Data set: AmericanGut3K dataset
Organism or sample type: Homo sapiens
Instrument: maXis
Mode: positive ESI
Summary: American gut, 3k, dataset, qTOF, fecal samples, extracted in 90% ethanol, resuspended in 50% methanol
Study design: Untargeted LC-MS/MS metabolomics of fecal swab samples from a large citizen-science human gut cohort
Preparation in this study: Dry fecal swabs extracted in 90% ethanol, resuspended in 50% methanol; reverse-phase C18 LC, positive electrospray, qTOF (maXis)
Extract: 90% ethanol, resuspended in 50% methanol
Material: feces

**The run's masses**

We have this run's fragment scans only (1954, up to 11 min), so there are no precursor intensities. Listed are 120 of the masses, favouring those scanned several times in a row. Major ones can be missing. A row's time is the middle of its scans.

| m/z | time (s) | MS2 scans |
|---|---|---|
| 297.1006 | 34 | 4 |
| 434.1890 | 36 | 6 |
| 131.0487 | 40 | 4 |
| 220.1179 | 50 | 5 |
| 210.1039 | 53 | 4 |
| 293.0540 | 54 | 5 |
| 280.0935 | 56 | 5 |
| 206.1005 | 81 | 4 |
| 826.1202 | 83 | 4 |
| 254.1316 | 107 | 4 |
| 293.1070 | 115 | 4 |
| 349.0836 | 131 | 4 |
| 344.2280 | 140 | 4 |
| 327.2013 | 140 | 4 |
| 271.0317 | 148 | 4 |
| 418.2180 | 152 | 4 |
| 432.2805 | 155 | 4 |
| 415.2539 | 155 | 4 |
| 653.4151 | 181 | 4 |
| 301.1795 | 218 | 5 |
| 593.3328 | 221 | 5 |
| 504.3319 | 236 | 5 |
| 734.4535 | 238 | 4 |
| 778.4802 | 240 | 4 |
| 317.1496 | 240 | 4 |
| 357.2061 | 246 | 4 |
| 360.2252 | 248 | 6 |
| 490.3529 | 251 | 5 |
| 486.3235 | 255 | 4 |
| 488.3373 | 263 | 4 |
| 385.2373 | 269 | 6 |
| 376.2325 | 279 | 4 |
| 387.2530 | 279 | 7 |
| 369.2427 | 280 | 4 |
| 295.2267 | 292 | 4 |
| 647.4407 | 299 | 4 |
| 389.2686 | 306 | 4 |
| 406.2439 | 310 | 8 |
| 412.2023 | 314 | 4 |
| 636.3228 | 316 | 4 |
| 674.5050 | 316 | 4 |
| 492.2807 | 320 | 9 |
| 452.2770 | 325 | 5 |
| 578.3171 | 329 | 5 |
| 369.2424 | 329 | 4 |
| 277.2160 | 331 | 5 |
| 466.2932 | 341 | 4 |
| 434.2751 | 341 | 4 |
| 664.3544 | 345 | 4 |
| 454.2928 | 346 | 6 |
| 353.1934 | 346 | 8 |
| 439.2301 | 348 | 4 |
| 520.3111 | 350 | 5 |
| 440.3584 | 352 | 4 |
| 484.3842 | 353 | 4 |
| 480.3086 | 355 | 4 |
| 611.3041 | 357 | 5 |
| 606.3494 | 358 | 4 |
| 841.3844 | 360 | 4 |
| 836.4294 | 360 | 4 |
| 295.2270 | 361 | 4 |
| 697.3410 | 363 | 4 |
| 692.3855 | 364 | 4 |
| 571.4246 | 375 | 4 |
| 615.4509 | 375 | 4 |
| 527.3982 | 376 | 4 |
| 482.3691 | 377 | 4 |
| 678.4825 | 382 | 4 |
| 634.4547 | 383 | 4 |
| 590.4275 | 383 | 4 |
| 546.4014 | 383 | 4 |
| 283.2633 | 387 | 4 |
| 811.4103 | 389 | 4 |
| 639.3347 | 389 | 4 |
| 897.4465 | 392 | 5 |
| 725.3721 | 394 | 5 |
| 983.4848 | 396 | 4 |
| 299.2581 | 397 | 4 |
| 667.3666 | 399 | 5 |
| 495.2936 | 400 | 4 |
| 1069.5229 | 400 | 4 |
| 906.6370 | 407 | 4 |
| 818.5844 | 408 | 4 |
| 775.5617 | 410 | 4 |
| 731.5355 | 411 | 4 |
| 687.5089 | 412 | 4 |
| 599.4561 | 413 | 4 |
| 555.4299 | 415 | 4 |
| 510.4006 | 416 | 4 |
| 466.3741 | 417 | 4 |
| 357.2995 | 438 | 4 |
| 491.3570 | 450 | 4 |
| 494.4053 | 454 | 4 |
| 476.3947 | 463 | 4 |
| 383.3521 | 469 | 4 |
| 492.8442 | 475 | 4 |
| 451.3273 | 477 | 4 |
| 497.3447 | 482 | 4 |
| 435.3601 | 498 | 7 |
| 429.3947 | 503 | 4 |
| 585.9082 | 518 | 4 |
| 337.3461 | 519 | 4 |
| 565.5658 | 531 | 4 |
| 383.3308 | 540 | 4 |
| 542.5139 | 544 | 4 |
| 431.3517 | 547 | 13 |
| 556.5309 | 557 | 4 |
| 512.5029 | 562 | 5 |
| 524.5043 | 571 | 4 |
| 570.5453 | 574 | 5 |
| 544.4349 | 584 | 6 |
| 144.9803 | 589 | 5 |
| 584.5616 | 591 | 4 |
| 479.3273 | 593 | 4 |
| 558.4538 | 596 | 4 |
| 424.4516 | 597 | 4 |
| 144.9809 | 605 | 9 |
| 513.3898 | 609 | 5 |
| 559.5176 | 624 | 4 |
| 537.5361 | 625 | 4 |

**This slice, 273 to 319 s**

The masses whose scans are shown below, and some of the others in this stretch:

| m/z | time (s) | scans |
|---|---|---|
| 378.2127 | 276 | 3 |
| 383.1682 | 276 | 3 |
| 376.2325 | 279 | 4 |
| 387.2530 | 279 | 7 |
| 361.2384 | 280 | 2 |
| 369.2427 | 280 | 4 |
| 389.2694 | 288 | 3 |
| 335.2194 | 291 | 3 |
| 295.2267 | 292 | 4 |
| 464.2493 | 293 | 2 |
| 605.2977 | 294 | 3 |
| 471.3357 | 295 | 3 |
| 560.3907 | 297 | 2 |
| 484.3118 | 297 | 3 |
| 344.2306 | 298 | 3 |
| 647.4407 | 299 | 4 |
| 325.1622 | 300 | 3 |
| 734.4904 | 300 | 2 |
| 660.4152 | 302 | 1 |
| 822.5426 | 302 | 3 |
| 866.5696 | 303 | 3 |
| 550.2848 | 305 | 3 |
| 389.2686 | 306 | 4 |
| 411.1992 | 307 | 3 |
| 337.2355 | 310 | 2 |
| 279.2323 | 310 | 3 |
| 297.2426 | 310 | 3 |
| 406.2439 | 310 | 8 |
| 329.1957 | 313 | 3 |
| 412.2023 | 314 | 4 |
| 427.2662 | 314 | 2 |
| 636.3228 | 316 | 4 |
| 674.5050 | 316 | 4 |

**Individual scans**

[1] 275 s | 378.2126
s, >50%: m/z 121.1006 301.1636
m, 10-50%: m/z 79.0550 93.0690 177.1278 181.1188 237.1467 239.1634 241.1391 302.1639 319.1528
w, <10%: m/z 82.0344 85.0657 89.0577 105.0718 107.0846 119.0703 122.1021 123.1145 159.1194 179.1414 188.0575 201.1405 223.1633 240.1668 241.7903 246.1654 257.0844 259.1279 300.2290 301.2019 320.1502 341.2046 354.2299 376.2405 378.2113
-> Ion C17H32NO8+, likely [M+NH4]+ of C17H28O8; structure open.
Structure candidates for C17H28O8 [M+NH4]+, most likely first: [5-acetyloxy-3,3-bis(2-acetyloxyethyl)pentyl] acetate, CC(=O)OCCC(CCOC(C)=O)(CCOC(C)=O)CCOC(C)=O 14%; 4,6,8-triacetyloxynonan-2-yl acetate, CC(=O)OC(C)CC(CC(CC(C)OC(C)=O)OC(C)=O)OC(C)=O 11%; [(2R,3R,4R,5S)-3,4,5-triacetyloxynonan-2-yl] acetate, CCCCC(OC(C)=O)C(OC(C)=O)C(OC(C)=O)C(C)OC(C)=O 6%; CC(=O)OCC(CCCCCC(COC(C)=O)OC(C)=O)OC(C)=O (in silico) 3%; none of these 66%
Annotated peaks: 79.0550 = C6H7+; 93.0690 = C7H9+; 119.0703 = C5H11O3+; 121.1006 = C9H13+; 177.1278 = C12H17O+; 237.1467 = C14H21O3+; 239.1634 = C14H23O3+; 301.1636 = C15H25O6+ loss of C2H7NO2; 301.2019 = C16H29O5+ loss of CH3NO3; 378.2113 = precursor

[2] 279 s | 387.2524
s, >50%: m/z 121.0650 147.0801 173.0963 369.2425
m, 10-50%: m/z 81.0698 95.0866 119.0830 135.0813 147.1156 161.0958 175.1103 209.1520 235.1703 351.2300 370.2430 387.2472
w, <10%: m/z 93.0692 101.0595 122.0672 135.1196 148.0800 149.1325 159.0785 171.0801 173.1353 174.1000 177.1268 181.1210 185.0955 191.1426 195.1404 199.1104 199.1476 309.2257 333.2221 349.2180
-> Ion C24H35O4+, likely [M+H]+ of C24H34O4; structure open.
Structure candidates for C24H34O4 [M+H]+, most likely first: 7alpha-Hydroxy-3-oxochola-1,4-dien-24-oic Acid, CC(CCC(=O)O)C1CCC2C3C(O)CC4=CC(=O)C=CC4(C)C3CCC12C 18%; CC12C=CC(=O)C=C1CCC1C2CCC2(C)C(C(CO)CCC(=O)O)CCC12 6%; none of these 76%
Annotated peaks: 81.0698 = C6H9+; 93.0692 = C7H9+; 101.0595 = C5H9O2+; 121.0650 = C8H9O+; 147.0801 = C10H11O+; 147.1156 = C11H15+; 149.1325 = C11H17+; 161.0958 = C11H13O+; 171.0801 = C12H11O+; 173.0963 = C12H13O+; 175.1103 = C12H15O+; 177.1268 = C12H17O+; 181.1210 = C11H17O2+; 185.0955 = C13H13O+; 191.1426 = C13H19O+; 199.1104 = C14H15O+; 199.1476 = C15H19+; 209.1520 = C13H21O2+; 333.2221 = C24H29O+ loss of 3 H2O; 351.2300 = C24H31O2+ loss of 2 H2O; 369.2425 = C24H33O3+ loss of H2O

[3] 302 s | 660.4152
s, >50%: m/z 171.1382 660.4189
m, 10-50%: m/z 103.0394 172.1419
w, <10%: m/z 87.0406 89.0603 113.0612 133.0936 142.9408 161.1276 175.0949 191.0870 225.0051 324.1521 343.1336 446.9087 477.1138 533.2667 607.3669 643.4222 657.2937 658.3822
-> Ion formula probably C30H62NO14+. Class: Carboxylic acids and derivatives.
Annotated peaks: 89.0603 = C4H9O2+; 103.0394 = C4H7O3+; 171.1382 = C10H19O2+; 607.3669 = C30H55O12+ loss of 2 H2O + NH3; 660.4189 = precursor

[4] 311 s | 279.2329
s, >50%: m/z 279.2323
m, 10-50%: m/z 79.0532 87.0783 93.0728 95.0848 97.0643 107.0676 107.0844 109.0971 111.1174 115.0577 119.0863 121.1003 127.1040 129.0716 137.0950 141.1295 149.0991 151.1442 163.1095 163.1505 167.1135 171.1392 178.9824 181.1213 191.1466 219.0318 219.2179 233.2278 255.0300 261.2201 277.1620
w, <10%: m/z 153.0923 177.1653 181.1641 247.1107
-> Composition C18H31O2+; not identified further.

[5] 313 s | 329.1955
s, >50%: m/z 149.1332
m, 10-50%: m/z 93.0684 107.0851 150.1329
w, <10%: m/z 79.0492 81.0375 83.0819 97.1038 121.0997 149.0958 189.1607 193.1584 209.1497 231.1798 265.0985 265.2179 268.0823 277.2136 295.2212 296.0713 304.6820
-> Composition C17H29O6+; not identified further. A better scan would help confirm this.

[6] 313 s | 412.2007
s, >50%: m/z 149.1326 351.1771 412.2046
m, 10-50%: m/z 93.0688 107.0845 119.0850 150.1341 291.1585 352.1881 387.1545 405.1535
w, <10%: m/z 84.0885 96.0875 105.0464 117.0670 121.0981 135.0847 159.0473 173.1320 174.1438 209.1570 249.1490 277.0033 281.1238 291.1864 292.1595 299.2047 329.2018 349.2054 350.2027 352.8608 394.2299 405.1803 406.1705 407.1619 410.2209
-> Ion formula probably C19H32NaO8+. What was isolated is the M+1 isotope of that ion.

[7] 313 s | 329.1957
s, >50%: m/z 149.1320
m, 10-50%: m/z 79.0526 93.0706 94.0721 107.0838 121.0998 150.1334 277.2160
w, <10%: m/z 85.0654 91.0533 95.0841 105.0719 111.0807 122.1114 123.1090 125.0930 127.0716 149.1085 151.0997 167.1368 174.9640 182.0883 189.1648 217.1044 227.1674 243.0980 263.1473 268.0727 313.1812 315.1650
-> Ion C17H29O6+, likely [M+H]+ of C17H28O6; structure open. A better scan would help confirm this.
Annotated peaks: 93.0706 = C7H9+; 111.0807 = C7H11O+; 149.1320 = C11H17+; 263.1473 = C12H23O6+ loss of C5H6

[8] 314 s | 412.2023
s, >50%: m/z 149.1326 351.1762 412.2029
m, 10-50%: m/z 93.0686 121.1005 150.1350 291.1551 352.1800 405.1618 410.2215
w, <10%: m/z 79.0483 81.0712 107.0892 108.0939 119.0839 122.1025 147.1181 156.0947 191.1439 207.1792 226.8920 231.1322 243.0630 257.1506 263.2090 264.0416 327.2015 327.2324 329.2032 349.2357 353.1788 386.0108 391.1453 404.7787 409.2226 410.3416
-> Ion C19H32NaO8+, likely [M+Na]+ of C19H32O8; structure open. Class: Carboxylic acids and derivatives. What was isolated is the M+1 isotope of that ion.

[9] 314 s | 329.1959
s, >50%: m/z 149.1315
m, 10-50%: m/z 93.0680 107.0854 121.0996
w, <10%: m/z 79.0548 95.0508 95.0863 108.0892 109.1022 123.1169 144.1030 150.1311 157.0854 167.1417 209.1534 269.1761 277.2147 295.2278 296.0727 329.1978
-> Ion C17H29O6+, likely [M+H]+ of C17H28O6; structure open. A better scan would help confirm this.
Annotated peaks: 95.0863 = C7H11+; 107.0854 = C8H11+; 149.1315 = C11H17+; 167.1417 = C11H19O+; 209.1534 = C13H21O2+; 329.1978 = precursor

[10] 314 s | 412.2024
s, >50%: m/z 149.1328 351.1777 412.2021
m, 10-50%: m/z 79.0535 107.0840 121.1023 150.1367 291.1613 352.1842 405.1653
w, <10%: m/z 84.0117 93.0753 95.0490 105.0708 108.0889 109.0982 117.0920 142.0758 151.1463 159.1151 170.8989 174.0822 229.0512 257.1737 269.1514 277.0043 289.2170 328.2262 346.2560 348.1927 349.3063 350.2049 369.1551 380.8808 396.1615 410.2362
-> Ion formula probably C19H32NaO8+. What was isolated is the M+1 isotope of that ion.

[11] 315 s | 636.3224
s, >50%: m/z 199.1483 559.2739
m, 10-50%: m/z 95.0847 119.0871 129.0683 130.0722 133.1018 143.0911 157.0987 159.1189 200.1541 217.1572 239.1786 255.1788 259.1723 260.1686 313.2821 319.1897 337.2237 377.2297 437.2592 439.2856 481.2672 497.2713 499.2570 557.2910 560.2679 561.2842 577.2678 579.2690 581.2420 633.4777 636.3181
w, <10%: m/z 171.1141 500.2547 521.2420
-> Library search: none. No formula scored well. Fragments with one fitting formula: 95.0847 C7H11+.

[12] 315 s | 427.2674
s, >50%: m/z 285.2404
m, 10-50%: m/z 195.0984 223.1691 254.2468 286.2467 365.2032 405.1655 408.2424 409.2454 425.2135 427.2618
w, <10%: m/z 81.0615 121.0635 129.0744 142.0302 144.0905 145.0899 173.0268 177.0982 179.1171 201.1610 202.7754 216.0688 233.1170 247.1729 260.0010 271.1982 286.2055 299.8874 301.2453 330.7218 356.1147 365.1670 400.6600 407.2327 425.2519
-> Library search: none. No formula scored well.

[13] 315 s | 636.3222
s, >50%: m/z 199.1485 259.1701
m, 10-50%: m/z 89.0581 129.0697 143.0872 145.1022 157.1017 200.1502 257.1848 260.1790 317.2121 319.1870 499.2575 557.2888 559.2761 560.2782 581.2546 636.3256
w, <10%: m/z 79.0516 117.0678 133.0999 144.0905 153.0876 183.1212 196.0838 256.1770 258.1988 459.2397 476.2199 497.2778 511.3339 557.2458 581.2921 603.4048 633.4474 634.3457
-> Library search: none. No formula scored well. Fragments with one fitting formula: 157.1017 C12H13+, 129.0697 C10H9+.

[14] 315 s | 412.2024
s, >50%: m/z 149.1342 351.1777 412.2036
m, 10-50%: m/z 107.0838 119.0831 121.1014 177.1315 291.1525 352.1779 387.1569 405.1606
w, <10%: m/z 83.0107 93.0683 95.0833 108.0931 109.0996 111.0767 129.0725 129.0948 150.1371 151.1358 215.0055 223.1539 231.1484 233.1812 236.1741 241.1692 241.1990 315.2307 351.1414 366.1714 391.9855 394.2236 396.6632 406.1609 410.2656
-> Ion formula probably C19H32NaO8+. What was isolated is the M+1 isotope of that ion.

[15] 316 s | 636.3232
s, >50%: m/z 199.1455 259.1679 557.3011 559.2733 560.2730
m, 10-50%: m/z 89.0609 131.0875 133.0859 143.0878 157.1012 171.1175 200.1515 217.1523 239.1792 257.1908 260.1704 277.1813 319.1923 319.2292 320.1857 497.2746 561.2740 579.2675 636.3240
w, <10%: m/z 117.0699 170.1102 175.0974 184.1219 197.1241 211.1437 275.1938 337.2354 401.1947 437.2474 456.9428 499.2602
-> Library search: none. No formula scored well. Fragments with one fitting formula: 171.1175 C13H15+, 157.1012 C12H13+, 117.0699 C9H9+.

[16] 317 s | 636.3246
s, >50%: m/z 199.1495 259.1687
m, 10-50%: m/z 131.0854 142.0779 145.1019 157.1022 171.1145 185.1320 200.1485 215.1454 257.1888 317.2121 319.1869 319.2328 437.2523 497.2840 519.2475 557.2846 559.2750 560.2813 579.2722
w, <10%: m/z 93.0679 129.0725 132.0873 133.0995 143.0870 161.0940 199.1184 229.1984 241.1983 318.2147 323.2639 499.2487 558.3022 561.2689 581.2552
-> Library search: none. No formula scored well. Fragments with one fitting formula: 145.1019 C11H13+, 131.0854 C10H11+.

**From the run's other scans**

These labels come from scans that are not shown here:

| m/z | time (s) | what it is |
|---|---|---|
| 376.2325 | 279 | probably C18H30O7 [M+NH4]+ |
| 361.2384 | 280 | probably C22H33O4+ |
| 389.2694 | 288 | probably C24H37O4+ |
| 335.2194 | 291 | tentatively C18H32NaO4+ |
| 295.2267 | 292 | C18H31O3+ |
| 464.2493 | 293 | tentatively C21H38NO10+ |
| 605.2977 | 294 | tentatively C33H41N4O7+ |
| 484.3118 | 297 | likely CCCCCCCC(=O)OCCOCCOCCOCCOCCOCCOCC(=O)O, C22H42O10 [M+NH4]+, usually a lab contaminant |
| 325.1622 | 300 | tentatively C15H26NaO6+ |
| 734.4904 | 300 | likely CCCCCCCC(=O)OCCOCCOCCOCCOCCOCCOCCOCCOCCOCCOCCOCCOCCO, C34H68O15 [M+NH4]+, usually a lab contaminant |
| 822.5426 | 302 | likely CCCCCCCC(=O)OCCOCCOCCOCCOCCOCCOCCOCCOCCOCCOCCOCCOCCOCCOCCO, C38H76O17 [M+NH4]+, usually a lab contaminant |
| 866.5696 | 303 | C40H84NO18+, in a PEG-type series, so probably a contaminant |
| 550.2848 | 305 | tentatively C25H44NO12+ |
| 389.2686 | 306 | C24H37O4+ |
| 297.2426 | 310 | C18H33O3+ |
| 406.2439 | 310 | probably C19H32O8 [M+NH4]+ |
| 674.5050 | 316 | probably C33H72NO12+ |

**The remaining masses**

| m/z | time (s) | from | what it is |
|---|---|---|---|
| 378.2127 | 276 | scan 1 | probably C17H28O8 [M+NH4]+ |
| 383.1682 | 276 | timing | probably [M+Na]+ of the molecule that gives 378.2127 (C17H28O8) |
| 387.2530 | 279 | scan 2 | probably C24H34O4 [M+H]+ |
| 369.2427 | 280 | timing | probably [M+H-H2O]+ of the molecule that gives 387.2530 (C24H34O4) |
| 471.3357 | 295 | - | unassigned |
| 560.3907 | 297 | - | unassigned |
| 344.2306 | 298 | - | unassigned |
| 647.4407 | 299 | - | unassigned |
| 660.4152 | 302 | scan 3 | tentatively C30H62NO14+ |
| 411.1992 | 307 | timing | probably [M+Na]+ of the molecule that gives 406.2439 (C19H32O8) |
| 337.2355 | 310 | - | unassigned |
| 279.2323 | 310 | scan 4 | probably C18H31O2+ |
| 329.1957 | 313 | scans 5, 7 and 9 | probably C17H28O6 [M+H]+ |
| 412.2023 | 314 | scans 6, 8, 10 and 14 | perhaps an isotope peak of C19H32NaO8+ |
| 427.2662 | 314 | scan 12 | unassigned |
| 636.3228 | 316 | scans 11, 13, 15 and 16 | unassigned |

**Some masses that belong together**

- At 276 s, 2 masses probably come from one molecule, C17H28O8: 378.2127 [M+NH4]+ and 383.1682 [M+Na]+.
- At 279 s, 2 masses probably come from one molecule, C24H34O4: 387.2530 [M+H]+ and 369.2427 [M+H-H2O]+.
- At 310 s, 2 masses probably come from one molecule, C19H32O8: 406.2439 [M+NH4]+ and 411.1992 [M+Na]+.